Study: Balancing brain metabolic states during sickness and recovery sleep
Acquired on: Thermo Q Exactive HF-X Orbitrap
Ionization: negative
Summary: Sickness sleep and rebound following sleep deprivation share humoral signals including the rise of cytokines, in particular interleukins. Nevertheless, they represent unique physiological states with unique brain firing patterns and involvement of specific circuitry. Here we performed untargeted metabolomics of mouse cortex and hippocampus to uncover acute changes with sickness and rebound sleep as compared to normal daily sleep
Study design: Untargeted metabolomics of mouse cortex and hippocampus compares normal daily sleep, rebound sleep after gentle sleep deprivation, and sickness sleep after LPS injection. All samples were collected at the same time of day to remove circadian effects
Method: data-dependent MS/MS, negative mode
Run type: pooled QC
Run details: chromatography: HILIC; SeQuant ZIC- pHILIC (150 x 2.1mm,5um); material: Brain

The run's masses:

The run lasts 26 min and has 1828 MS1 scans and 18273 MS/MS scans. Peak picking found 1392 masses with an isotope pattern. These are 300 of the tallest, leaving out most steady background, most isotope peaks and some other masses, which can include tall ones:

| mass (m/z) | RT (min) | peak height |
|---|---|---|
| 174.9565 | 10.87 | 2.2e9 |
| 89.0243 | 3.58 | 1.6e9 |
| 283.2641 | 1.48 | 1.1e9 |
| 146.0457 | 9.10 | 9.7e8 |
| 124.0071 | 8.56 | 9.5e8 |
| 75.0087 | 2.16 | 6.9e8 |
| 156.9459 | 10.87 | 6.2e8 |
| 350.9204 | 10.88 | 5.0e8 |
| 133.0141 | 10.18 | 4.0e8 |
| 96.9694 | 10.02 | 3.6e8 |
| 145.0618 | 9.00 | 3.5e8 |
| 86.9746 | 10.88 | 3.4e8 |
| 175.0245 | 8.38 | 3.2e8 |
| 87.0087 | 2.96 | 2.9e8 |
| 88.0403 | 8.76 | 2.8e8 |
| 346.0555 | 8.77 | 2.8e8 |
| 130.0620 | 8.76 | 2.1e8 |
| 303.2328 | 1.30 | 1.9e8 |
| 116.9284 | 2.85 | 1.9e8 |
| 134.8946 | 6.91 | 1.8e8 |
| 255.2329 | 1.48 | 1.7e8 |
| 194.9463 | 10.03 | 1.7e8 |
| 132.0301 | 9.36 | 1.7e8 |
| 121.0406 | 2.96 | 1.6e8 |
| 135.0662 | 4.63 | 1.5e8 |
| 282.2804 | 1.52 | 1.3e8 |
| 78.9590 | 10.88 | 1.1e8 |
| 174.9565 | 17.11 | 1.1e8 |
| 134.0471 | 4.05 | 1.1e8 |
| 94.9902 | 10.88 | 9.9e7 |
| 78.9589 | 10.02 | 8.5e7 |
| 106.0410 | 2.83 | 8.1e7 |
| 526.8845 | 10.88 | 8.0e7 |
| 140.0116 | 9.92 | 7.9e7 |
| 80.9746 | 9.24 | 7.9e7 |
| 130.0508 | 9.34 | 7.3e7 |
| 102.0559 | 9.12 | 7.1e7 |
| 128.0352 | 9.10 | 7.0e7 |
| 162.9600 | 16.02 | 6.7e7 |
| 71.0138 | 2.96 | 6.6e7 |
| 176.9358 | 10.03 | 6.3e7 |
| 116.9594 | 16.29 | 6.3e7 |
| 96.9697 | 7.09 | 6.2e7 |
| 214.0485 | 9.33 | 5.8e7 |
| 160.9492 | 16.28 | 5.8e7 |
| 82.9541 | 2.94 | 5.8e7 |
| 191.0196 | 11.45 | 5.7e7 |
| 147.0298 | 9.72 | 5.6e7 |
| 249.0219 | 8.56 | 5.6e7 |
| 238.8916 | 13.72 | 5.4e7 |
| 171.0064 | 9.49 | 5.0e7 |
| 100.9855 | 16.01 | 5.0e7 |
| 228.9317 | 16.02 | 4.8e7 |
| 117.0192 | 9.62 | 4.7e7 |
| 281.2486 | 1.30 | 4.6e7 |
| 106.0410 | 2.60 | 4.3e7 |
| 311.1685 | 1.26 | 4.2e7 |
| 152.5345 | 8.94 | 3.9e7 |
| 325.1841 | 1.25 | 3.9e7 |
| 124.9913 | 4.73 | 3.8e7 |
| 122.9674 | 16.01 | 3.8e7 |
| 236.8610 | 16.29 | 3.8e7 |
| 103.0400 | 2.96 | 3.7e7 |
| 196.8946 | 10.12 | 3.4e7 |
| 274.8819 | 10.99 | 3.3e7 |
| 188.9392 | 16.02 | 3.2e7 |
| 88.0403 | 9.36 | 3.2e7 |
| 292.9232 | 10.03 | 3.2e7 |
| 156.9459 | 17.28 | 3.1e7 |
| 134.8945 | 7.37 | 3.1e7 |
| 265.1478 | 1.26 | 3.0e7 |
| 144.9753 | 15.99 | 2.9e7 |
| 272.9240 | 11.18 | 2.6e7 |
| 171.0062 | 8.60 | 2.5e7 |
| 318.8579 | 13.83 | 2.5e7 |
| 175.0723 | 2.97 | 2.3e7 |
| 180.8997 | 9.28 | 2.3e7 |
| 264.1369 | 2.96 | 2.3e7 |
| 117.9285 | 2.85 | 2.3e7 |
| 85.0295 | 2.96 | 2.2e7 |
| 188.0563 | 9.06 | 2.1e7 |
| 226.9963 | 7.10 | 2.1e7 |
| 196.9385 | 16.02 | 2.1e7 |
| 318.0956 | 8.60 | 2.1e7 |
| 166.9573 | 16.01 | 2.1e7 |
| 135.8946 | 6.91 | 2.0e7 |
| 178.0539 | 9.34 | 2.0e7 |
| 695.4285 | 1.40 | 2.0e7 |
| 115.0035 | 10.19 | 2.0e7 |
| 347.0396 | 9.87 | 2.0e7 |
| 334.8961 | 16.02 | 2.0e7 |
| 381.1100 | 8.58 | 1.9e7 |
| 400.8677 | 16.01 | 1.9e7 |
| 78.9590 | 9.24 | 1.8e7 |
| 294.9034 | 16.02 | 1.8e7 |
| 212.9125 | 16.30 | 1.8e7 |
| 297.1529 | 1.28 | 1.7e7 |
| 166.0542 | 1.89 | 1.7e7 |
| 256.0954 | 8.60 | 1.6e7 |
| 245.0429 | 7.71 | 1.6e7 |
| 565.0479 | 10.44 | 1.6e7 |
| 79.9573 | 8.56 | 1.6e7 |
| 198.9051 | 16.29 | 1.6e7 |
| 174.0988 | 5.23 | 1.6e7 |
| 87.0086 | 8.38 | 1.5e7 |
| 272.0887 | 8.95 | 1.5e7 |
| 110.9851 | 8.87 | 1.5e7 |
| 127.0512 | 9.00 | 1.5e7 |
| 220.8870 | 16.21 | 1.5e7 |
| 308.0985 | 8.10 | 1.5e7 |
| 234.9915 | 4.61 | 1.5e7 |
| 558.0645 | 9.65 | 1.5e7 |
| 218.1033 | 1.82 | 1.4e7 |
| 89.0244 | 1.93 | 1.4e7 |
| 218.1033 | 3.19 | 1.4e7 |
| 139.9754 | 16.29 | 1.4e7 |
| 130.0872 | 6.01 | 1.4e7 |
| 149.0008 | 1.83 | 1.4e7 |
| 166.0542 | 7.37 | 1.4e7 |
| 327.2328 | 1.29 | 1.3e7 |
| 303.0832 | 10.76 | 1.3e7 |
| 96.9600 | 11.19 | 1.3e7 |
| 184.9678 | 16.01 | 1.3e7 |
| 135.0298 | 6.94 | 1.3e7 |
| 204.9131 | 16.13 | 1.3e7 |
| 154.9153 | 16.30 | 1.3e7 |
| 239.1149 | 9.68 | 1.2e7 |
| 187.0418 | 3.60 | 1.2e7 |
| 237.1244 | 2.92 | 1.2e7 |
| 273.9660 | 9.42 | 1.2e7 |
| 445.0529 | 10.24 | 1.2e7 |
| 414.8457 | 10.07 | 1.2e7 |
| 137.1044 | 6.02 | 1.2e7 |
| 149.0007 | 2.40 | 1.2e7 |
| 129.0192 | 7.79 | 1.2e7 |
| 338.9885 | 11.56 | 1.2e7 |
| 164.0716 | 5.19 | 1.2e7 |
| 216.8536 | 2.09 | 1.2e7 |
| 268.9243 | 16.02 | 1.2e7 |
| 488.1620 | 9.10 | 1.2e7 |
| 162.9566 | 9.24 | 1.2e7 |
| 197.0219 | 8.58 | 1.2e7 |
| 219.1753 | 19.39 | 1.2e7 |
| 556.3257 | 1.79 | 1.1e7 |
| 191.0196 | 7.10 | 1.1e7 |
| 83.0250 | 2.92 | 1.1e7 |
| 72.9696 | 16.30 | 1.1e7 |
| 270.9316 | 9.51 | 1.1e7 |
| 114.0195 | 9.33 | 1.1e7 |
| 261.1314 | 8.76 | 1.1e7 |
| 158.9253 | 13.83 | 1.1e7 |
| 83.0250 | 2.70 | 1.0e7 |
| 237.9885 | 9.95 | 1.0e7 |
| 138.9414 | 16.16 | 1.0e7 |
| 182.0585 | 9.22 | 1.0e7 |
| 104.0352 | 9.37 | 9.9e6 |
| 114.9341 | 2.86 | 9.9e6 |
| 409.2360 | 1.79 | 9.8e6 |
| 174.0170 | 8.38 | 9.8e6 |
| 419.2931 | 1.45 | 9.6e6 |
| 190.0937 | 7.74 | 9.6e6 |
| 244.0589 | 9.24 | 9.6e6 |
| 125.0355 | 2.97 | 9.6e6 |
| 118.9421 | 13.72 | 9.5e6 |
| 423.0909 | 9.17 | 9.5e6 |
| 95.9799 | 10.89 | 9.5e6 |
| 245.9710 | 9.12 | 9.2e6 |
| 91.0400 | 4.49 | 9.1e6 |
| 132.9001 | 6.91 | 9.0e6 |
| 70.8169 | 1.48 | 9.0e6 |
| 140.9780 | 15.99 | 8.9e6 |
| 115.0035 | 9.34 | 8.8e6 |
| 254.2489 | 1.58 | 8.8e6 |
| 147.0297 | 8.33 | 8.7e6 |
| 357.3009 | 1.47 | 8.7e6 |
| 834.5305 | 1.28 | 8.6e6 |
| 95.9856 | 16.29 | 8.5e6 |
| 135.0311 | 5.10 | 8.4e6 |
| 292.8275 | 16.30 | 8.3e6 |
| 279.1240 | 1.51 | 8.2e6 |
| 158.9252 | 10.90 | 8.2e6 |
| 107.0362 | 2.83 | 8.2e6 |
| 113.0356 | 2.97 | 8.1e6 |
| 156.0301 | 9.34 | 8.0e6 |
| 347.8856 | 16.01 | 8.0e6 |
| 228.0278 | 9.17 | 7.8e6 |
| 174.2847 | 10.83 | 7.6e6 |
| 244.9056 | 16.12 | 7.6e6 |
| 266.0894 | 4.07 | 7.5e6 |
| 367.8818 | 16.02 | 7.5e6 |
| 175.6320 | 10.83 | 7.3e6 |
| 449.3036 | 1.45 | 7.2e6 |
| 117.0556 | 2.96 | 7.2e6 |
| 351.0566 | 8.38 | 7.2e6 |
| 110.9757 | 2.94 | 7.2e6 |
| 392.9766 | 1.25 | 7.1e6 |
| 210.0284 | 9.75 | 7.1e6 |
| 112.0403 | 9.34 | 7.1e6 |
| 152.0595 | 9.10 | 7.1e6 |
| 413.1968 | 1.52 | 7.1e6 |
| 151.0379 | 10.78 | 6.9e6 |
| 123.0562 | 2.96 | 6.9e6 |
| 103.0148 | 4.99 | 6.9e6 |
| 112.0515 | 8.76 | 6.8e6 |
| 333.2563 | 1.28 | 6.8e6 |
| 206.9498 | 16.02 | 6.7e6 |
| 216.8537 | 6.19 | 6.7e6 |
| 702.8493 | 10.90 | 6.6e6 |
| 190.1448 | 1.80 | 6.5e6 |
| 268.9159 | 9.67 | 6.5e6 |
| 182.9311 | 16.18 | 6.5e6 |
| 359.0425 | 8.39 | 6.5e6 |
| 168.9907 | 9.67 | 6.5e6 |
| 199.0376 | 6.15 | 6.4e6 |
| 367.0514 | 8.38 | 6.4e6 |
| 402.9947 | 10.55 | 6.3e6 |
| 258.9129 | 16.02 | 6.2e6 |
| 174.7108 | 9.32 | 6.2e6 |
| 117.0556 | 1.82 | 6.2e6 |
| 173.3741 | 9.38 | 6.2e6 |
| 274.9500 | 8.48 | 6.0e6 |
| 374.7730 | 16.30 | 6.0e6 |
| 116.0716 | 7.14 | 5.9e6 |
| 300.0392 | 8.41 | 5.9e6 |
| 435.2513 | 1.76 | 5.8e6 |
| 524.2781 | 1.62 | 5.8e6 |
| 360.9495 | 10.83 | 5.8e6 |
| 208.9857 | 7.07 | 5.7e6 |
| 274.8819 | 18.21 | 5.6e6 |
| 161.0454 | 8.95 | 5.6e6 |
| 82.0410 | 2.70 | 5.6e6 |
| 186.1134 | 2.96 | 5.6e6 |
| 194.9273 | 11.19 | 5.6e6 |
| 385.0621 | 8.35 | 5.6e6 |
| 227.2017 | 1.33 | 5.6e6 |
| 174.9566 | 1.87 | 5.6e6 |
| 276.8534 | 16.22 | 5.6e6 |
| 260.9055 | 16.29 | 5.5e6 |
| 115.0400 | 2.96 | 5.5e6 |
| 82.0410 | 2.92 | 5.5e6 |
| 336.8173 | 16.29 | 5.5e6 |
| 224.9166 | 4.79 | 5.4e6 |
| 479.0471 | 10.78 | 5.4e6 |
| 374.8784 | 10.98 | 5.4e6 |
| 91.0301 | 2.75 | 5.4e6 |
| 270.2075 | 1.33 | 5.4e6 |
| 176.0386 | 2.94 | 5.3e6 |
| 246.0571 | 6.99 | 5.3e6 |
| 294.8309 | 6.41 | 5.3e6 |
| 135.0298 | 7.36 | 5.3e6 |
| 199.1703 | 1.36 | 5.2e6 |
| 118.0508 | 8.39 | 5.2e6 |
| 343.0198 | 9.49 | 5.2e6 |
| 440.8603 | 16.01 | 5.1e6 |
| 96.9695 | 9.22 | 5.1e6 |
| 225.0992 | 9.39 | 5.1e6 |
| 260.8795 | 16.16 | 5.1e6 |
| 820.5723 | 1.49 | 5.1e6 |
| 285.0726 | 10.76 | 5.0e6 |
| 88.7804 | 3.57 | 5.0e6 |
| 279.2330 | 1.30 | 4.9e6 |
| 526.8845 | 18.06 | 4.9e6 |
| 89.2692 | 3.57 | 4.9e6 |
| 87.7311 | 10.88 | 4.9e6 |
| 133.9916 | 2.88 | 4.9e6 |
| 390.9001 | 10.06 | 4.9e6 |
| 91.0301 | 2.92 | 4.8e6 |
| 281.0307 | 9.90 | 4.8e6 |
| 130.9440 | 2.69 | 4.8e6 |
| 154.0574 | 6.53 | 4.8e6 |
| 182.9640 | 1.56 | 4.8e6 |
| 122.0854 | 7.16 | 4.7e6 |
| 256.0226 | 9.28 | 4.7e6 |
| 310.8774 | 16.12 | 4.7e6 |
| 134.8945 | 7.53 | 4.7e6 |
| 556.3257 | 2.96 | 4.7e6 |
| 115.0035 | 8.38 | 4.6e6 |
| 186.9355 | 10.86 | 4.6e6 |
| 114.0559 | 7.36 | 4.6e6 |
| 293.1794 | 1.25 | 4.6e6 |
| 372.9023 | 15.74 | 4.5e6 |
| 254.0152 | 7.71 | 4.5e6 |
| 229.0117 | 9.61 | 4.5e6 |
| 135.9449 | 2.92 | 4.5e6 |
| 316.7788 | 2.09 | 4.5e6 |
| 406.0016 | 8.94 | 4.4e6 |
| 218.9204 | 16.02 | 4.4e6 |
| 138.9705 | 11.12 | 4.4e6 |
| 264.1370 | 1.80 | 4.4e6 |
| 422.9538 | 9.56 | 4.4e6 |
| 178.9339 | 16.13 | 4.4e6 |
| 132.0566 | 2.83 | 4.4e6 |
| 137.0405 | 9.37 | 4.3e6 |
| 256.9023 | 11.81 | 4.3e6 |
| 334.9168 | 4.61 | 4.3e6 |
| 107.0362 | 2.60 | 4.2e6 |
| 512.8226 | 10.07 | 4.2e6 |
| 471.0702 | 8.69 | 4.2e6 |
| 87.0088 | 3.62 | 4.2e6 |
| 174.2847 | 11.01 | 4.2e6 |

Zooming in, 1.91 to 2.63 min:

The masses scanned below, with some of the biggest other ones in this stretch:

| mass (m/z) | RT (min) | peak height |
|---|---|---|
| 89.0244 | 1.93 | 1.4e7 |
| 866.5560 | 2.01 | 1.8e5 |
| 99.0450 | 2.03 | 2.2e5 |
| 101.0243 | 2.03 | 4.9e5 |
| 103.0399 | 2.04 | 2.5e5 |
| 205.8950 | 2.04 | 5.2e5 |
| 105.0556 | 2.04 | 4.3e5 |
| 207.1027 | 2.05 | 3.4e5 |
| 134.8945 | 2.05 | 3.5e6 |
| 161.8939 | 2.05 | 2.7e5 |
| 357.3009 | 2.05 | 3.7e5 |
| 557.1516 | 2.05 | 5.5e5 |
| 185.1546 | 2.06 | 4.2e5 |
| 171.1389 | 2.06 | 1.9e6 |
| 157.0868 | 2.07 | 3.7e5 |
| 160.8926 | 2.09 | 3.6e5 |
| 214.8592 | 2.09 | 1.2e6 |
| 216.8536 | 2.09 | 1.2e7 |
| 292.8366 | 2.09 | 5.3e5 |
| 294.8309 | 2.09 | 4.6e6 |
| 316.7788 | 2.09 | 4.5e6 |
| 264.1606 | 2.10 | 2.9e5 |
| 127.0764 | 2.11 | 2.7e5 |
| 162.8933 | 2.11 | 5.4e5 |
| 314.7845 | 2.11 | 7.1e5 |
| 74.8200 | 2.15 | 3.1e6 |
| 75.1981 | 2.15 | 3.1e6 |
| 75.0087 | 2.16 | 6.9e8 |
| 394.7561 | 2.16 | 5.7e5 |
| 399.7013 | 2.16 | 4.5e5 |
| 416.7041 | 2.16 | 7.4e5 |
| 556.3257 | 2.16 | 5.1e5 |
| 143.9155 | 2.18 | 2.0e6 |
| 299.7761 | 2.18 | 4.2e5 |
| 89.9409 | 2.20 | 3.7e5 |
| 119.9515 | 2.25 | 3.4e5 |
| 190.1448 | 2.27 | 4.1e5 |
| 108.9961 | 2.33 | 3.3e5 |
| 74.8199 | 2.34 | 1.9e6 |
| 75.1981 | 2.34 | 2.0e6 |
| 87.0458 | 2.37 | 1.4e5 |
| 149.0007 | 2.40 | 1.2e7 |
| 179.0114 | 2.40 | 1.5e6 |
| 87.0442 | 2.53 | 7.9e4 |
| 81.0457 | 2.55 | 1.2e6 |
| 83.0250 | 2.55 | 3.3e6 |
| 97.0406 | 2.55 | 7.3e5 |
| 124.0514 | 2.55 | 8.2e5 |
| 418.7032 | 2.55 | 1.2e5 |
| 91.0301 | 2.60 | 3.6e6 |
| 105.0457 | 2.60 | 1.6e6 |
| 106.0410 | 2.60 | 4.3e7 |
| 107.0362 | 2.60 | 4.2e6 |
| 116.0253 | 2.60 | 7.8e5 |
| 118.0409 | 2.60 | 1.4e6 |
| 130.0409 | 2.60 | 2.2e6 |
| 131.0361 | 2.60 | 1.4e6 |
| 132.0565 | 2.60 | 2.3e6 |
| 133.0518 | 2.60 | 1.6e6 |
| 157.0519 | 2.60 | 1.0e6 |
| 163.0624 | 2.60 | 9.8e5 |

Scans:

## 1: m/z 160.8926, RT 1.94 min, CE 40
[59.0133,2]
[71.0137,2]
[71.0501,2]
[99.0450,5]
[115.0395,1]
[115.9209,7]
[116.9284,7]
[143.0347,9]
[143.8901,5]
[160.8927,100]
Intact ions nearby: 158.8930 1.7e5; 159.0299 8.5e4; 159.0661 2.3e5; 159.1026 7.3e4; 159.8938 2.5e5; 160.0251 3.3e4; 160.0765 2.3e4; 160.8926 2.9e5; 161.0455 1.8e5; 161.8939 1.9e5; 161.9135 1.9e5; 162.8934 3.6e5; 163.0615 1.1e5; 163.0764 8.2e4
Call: Unassigned.

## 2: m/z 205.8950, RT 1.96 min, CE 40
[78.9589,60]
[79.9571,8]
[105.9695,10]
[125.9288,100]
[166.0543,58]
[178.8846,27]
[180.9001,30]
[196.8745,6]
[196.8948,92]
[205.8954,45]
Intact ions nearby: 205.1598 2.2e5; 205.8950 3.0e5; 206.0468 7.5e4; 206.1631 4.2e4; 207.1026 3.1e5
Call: Likely inorganic or metal-containing ion. Estimated probability 0.80.

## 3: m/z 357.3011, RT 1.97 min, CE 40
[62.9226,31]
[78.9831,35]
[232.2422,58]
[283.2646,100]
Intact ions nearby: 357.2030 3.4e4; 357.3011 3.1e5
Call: The ion is C21H41O4-.

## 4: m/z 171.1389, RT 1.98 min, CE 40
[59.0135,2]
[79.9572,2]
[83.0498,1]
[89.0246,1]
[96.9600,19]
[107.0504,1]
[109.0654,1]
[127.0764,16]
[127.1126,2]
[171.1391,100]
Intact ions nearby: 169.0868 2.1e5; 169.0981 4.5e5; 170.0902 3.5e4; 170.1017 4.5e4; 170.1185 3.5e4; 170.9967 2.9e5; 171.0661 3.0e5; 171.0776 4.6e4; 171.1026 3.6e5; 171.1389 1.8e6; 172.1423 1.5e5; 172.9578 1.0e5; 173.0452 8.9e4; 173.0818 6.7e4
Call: The ion is C10H19O2-. This scan alone may not settle the call.

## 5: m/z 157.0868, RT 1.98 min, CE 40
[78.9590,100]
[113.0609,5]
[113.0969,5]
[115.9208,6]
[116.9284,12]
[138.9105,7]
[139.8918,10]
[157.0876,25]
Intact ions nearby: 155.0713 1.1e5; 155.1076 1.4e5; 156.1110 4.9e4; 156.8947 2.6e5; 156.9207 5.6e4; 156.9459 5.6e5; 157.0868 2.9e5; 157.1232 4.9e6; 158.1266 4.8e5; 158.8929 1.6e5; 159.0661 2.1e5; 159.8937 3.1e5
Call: C8H13O3-; most likely C8H14O3 as [M-H]-. No structure assigned. The spectrum may be mixed.

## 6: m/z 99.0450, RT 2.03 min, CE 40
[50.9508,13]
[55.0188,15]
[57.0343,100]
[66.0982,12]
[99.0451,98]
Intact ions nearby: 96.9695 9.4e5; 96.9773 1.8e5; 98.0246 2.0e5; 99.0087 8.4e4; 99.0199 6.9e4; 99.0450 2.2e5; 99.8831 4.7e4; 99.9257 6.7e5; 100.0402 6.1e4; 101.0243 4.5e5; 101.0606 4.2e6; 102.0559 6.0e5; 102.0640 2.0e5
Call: C5H7O2-; most likely C5H8O2 as [M-H]-. No structure assigned. Estimated probability 0.93.
Peak formulas, by exact mass: m/z 99.0451 C5H7O2- precursor; m/z 57.0343 C3H5O- loss of C2H2O; m/z 55.0188 C3H3O- loss of C2H4O
Candidates for C5H8O2 [M-H]-, with the chance of each: CCC(=O)C(C)=O, p=17%; Acetylacetone, CC(=O)CC(C)=O, p=6%; Gamma-Valerolactone, CC1CCC(=O)O1, p=4%; none of these, p=73%

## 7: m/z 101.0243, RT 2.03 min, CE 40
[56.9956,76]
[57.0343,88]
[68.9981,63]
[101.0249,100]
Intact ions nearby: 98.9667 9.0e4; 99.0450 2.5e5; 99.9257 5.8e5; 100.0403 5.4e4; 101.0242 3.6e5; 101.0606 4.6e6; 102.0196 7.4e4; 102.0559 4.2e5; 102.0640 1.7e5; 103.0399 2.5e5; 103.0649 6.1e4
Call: The ion is C4H5O3-. Estimated probability 0.99.
Peak formulas, by exact mass: m/z 101.0249 C4H5O3- precursor; m/z 68.9981 C3HO2- loss of CH4O; m/z 57.0343 C3H5O- loss of CO2

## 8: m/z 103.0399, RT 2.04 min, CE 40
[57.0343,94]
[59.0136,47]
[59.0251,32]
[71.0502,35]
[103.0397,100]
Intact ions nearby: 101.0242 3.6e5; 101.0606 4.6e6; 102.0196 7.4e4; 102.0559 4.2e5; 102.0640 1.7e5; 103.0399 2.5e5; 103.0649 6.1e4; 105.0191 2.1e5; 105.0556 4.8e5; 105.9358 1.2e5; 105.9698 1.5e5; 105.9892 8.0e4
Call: The ion is C4H7O3-. Estimated probability 1.00.
Peak formulas, by exact mass: m/z 103.0397 C4H7O3- precursor; m/z 59.0136 C2H3O2- loss of C2H4O; m/z 57.0343 C3H5O- loss of CH2O2

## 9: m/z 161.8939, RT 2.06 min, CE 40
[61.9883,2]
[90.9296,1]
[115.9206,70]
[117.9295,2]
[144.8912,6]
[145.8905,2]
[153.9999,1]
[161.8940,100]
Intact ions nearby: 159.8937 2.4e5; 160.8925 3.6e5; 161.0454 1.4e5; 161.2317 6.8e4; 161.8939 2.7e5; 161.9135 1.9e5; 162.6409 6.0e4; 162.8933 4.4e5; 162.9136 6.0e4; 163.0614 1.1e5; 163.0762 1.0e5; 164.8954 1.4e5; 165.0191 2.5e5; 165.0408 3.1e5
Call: Likely inorganic or metal-containing ion. Estimated probability 0.80.

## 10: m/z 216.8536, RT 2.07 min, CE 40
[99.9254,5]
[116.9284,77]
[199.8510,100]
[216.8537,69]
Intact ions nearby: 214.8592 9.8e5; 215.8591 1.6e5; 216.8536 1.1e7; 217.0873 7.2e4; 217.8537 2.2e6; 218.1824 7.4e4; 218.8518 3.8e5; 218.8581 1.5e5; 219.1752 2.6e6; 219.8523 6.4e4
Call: Likely inorganic or metal-containing ion. Estimated probability 0.80.

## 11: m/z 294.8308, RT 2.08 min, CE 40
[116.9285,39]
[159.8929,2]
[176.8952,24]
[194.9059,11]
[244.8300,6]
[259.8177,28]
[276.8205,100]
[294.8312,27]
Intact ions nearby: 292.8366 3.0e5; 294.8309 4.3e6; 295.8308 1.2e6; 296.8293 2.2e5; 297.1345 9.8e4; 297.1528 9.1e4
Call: Likely inorganic or metal-containing ion. Estimated probability 0.80.

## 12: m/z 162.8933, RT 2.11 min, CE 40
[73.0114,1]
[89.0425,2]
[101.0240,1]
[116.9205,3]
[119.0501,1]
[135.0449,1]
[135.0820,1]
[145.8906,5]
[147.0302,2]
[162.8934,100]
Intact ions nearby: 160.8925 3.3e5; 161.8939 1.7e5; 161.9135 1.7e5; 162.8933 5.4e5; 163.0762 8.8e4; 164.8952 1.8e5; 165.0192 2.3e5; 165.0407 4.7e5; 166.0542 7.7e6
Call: Unassigned.

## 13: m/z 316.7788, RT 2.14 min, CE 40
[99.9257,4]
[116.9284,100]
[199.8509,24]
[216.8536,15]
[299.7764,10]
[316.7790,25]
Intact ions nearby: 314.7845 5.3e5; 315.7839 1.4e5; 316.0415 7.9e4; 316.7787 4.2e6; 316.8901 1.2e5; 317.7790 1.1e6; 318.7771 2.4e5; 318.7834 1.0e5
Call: Likely inorganic or metal-containing ion. Estimated probability 0.80.

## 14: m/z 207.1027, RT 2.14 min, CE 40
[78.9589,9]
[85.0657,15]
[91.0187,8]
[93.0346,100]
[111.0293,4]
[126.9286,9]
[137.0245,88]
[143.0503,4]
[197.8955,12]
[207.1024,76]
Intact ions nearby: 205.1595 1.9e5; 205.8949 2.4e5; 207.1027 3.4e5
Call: C12H15O3-; most likely C12H16O3 as [M-H]-. No structure assigned. Estimated probability 1.00. Class: Benzene and substituted derivatives.
Peak formulas, by exact mass: m/z 207.1024 C12H15O3- precursor; m/z 137.0245 C7H5O3- loss of C5H10; m/z 93.0346 C6H5O-; m/z 85.0657 C5H9O-
Candidates for C12H16O3 [M-H]-, with the chance of each: Isoamyl salicylate, CC(C)CCOC(=O)c1ccccc1O, p=32%; Amyl salicylate, CCCCCOC(=O)c1ccccc1O, p=21%; 2-methylbutyl 2-hydroxybenzoate, CCC(C)COC(=O)c1ccccc1O, p=4%; none of these, p=43%

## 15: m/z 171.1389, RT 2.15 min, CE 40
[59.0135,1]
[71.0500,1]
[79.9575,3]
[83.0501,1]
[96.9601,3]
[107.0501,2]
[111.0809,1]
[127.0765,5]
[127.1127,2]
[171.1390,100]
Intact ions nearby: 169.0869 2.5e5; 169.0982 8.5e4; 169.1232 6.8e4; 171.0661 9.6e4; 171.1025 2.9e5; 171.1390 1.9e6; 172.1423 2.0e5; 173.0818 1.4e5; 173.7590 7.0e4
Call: C10H19O2-; most likely C10H20O2 as [M-H]-. No structure assigned. Estimated probability 0.93.
Peak formulas, by exact mass: m/z 171.1390 C10H19O2- precursor; m/z 127.1127 C8H15O- loss of C2H4O; m/z 127.0765 C7H11O2- loss of C3H8; m/z 111.0809 C7H11O- loss of C3H8O; m/z 83.0501 C5H7O- loss of C5H12O; m/z 71.0500 C4H7O-; m/z 59.0135 C2H3O2-

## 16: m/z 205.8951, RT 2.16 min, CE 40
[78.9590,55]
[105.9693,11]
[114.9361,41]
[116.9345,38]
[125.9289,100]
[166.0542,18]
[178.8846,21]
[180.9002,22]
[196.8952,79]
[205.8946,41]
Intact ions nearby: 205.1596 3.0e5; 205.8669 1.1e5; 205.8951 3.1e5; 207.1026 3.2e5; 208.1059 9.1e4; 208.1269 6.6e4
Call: Likely inorganic or metal-containing ion. Estimated probability 0.80.

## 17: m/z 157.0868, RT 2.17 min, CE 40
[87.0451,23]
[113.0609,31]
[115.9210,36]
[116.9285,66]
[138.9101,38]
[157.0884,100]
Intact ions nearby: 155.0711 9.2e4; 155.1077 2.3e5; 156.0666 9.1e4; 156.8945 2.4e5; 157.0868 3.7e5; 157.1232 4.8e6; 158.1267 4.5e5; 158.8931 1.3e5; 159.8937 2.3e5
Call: Ion formula probably C8H13O3-. The spectrum may be mixed.

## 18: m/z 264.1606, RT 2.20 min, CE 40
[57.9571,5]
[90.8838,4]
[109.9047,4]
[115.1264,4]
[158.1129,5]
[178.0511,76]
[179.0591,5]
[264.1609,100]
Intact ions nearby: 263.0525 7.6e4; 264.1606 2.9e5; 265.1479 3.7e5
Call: C15H22NO3-; most likely C15H23NO3 as [M-H]-. No structure assigned. Estimated probability 0.96.
Peak formulas, by exact mass: m/z 264.1609 C15H22NO3- precursor; m/z 178.0511 C9H8NO3- loss of C6H14

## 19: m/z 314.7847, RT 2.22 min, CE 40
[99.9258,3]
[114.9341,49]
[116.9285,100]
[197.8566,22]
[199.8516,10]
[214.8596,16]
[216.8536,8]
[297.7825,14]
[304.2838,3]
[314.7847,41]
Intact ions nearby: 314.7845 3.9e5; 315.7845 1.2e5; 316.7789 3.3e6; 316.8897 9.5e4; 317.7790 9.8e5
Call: Likely inorganic or metal-containing ion. Estimated probability 0.80.

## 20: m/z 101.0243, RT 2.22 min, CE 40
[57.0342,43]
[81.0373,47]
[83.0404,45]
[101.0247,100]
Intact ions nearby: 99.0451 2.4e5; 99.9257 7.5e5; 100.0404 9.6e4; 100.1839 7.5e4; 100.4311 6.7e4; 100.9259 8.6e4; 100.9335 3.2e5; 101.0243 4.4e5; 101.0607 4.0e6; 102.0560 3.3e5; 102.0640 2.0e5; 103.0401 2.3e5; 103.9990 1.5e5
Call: The ion is C4H5O3-. The spectrum may be mixed.

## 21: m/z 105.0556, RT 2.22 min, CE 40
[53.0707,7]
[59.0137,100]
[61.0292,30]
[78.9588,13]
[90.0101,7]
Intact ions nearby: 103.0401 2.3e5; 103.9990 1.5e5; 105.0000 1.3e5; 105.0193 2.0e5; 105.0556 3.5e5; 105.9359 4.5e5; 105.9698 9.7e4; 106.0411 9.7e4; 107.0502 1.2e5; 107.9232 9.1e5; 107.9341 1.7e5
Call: Tentatively Diethylene glycol, OCCOCCO or a related isomer (C4H10O3, [M-H]-). Estimated probability 0.51.
Peak formulas, by exact mass: m/z 61.0292 C2H5O2- loss of C2H4O; m/z 59.0137 C2H3O2- loss of C2H6O
Candidates for C4H10O3 [M-H]-, with the chance of each: Diethylene glycol, OCCOCCO, p=46%; none of these, p=54%

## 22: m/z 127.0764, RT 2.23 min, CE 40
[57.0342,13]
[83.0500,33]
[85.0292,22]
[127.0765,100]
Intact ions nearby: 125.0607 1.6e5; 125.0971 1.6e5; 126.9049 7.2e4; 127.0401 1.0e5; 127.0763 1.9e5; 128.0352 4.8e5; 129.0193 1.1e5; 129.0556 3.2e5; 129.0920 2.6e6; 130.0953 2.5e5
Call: C7H11O2-; most likely C7H12O2 as [M-H]-. No structure assigned. Estimated probability 0.92.
Peak formulas, by exact mass: m/z 127.0765 C7H11O2- precursor; m/z 85.0292 C4H5O2- loss of C3H6; m/z 83.0500 C5H7O- loss of C2H4O; m/z 57.0342 C3H5O- loss of C4H6O
Candidates for C7H12O2 [M-H]-, with the chance of each: 2-heptenoic acid, CCCCC=CC(=O)O, p=7%; Cyclohexanecarboxylic acid, O=C(O)C1CCCCC1, p=7%; 2,3-heptanedione, CCCCC(=O)C(C)=O, p=3%; none of these, p=83%

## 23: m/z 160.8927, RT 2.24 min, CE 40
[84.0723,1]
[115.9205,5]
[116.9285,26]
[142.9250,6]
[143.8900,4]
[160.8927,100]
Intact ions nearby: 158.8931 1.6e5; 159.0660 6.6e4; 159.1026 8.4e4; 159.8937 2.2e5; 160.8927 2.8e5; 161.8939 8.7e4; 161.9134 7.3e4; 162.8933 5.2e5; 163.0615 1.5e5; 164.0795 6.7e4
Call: Likely inorganic or metal-containing ion. Estimated probability 0.65.

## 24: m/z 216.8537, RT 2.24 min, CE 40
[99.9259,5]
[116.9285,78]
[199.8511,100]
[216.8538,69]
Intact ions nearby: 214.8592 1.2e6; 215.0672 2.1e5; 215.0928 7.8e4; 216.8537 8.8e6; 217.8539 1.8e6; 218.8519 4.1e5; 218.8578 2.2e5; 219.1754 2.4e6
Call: Likely inorganic or metal-containing ion. Estimated probability 0.80.

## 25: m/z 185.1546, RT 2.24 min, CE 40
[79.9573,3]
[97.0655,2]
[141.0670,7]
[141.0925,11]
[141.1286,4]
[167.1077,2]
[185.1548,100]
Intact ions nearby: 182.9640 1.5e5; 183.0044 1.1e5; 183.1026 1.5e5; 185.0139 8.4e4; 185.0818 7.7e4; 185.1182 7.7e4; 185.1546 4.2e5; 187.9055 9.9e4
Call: C11H21O2-; most likely C11H22O2 as [M-H]-. No structure assigned. Estimated probability 0.99.
Peak formulas, by exact mass: m/z 185.1548 C11H21O2- precursor; m/z 141.1286 C9H17O- loss of C2H4O; m/z 141.0925 C8H13O2- loss of C3H8; m/z 97.0655 C6H9O- loss of C5H12O

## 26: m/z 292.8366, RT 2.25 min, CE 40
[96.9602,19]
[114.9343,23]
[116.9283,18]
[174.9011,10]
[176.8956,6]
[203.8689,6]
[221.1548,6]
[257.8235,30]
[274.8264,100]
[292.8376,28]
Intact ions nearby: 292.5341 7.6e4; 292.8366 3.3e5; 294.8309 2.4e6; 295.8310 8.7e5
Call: Likely inorganic or metal-containing ion. Estimated probability 0.80.

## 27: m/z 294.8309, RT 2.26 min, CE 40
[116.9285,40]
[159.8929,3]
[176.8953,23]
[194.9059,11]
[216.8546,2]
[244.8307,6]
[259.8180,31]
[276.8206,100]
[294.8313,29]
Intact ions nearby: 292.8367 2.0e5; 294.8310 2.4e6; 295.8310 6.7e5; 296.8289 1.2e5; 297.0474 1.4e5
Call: Likely inorganic or metal-containing ion. Estimated probability 0.80.

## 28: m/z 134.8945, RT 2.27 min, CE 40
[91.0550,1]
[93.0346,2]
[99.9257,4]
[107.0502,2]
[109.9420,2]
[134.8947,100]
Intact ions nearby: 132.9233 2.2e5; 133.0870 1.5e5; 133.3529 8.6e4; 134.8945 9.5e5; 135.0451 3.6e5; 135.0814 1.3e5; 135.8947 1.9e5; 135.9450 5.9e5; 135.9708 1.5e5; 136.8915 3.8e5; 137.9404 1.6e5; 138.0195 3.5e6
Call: Unknown.

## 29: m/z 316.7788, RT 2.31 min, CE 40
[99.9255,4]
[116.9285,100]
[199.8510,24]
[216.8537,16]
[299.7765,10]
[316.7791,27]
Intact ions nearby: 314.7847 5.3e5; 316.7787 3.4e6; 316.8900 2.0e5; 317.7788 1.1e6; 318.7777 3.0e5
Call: Likely inorganic or metal-containing ion. Estimated probability 0.80.

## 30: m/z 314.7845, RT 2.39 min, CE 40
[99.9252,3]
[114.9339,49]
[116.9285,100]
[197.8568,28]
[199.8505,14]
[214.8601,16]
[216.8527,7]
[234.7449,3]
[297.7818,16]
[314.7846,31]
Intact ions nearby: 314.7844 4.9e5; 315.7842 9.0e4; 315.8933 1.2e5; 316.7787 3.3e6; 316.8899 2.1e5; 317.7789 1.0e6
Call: Likely inorganic or metal-containing ion. Estimated probability 0.80.

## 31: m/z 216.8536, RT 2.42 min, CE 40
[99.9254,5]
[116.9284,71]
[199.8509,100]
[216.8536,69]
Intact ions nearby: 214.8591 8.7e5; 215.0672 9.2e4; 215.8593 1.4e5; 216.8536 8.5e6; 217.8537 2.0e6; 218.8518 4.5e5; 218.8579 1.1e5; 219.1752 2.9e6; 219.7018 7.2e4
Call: Likely inorganic or metal-containing ion. Estimated probability 0.80.

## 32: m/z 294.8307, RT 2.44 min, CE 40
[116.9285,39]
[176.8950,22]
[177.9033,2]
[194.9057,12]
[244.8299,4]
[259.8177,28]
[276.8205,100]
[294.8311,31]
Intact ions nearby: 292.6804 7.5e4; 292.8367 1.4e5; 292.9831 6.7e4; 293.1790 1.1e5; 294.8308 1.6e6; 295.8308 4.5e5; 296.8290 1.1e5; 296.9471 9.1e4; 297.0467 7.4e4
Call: Likely inorganic or metal-containing ion. Estimated probability 0.80.

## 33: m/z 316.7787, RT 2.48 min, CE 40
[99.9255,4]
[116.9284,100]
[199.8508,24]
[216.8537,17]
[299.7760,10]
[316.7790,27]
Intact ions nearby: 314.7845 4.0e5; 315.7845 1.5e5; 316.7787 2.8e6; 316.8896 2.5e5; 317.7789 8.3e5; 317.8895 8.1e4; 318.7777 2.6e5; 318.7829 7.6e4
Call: Likely inorganic or metal-containing ion. Estimated probability 0.80.

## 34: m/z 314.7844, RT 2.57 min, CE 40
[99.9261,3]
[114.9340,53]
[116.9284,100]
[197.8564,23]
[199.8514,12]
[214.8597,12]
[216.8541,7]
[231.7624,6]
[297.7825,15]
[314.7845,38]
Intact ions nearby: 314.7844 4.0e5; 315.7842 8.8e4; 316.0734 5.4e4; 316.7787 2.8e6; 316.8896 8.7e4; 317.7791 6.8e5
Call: Likely inorganic or metal-containing ion. Estimated probability 0.80.

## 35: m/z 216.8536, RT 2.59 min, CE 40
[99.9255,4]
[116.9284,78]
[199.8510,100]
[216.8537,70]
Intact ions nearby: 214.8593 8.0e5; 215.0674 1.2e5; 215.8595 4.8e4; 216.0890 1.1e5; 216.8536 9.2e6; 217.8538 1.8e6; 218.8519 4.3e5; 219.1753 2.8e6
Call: Likely inorganic or metal-containing ion. Estimated probability 0.80.

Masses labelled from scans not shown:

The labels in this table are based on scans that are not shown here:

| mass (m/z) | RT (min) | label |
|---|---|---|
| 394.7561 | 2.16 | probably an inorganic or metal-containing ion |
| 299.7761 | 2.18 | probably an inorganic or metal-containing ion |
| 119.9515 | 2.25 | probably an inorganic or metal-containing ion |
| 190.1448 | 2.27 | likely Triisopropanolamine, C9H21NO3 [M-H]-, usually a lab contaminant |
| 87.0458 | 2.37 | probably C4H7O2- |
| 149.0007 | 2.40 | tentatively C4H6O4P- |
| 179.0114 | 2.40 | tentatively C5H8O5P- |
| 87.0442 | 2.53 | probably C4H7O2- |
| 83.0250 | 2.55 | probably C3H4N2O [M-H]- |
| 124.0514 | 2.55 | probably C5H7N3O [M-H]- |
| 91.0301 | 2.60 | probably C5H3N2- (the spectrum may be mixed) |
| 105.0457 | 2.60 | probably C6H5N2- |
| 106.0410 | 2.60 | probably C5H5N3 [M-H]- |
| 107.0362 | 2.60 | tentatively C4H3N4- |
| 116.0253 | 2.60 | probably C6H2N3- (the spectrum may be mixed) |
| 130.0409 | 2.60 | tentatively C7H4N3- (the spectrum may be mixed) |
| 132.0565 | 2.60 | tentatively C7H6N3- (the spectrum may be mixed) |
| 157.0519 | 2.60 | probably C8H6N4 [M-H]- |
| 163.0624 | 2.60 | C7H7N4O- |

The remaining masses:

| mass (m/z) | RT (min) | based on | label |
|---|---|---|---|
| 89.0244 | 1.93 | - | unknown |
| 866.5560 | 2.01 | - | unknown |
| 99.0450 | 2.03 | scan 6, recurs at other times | probably C5H8O2 [M-H]- (perhaps background, or a peak's tail) |
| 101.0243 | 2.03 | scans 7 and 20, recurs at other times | C4H5O3- (perhaps background, or a peak's tail) |
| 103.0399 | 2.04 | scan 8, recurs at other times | C4H7O3- (perhaps background, or a peak's tail) |
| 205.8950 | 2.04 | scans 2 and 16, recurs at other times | probably an inorganic or metal-containing ion (perhaps background, or a peak's tail) |
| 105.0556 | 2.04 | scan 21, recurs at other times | tentatively Diethylene glycol or an isomer, C4H10O3 [M-H]-, usually a lab contaminant (perhaps background, or a peak's tail) |
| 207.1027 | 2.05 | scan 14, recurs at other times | probably C12H16O3 [M-H]- (perhaps background, or a peak's tail) |
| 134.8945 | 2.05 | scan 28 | unknown |
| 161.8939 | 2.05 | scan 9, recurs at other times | probably an inorganic or metal-containing ion (perhaps background, or a peak's tail) |
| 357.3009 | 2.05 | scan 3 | probably C21H41O4- |
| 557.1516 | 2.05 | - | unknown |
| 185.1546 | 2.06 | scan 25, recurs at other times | probably C11H22O2 [M-H]- (perhaps background, or a peak's tail) |
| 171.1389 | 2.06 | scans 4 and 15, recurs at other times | probably C10H20O2 [M-H]- (perhaps background, or a peak's tail) |
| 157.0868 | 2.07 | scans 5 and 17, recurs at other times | probably C8H14O3 [M-H]- (the spectrum may be mixed) (perhaps background, or a peak's tail) |
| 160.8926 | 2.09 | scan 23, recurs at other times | probably an inorganic or metal-containing ion (perhaps background, or a peak's tail) |
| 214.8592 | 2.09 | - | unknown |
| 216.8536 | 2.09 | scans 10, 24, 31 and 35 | probably an inorganic or metal-containing ion |
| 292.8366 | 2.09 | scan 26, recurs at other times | probably an inorganic or metal-containing ion (perhaps background, or a peak's tail) |
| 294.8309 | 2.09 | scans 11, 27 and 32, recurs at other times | probably an inorganic or metal-containing ion (perhaps background, or a peak's tail) |
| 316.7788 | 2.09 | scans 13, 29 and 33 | probably an inorganic or metal-containing ion |
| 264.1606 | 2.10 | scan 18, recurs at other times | probably C15H23NO3 [M-H]- (perhaps background, or a peak's tail) |
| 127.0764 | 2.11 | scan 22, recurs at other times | probably C7H12O2 [M-H]- (perhaps background, or a peak's tail) |
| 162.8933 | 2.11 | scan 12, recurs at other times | unknown (perhaps background, or a peak's tail) |
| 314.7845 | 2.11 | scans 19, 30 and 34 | probably an inorganic or metal-containing ion |
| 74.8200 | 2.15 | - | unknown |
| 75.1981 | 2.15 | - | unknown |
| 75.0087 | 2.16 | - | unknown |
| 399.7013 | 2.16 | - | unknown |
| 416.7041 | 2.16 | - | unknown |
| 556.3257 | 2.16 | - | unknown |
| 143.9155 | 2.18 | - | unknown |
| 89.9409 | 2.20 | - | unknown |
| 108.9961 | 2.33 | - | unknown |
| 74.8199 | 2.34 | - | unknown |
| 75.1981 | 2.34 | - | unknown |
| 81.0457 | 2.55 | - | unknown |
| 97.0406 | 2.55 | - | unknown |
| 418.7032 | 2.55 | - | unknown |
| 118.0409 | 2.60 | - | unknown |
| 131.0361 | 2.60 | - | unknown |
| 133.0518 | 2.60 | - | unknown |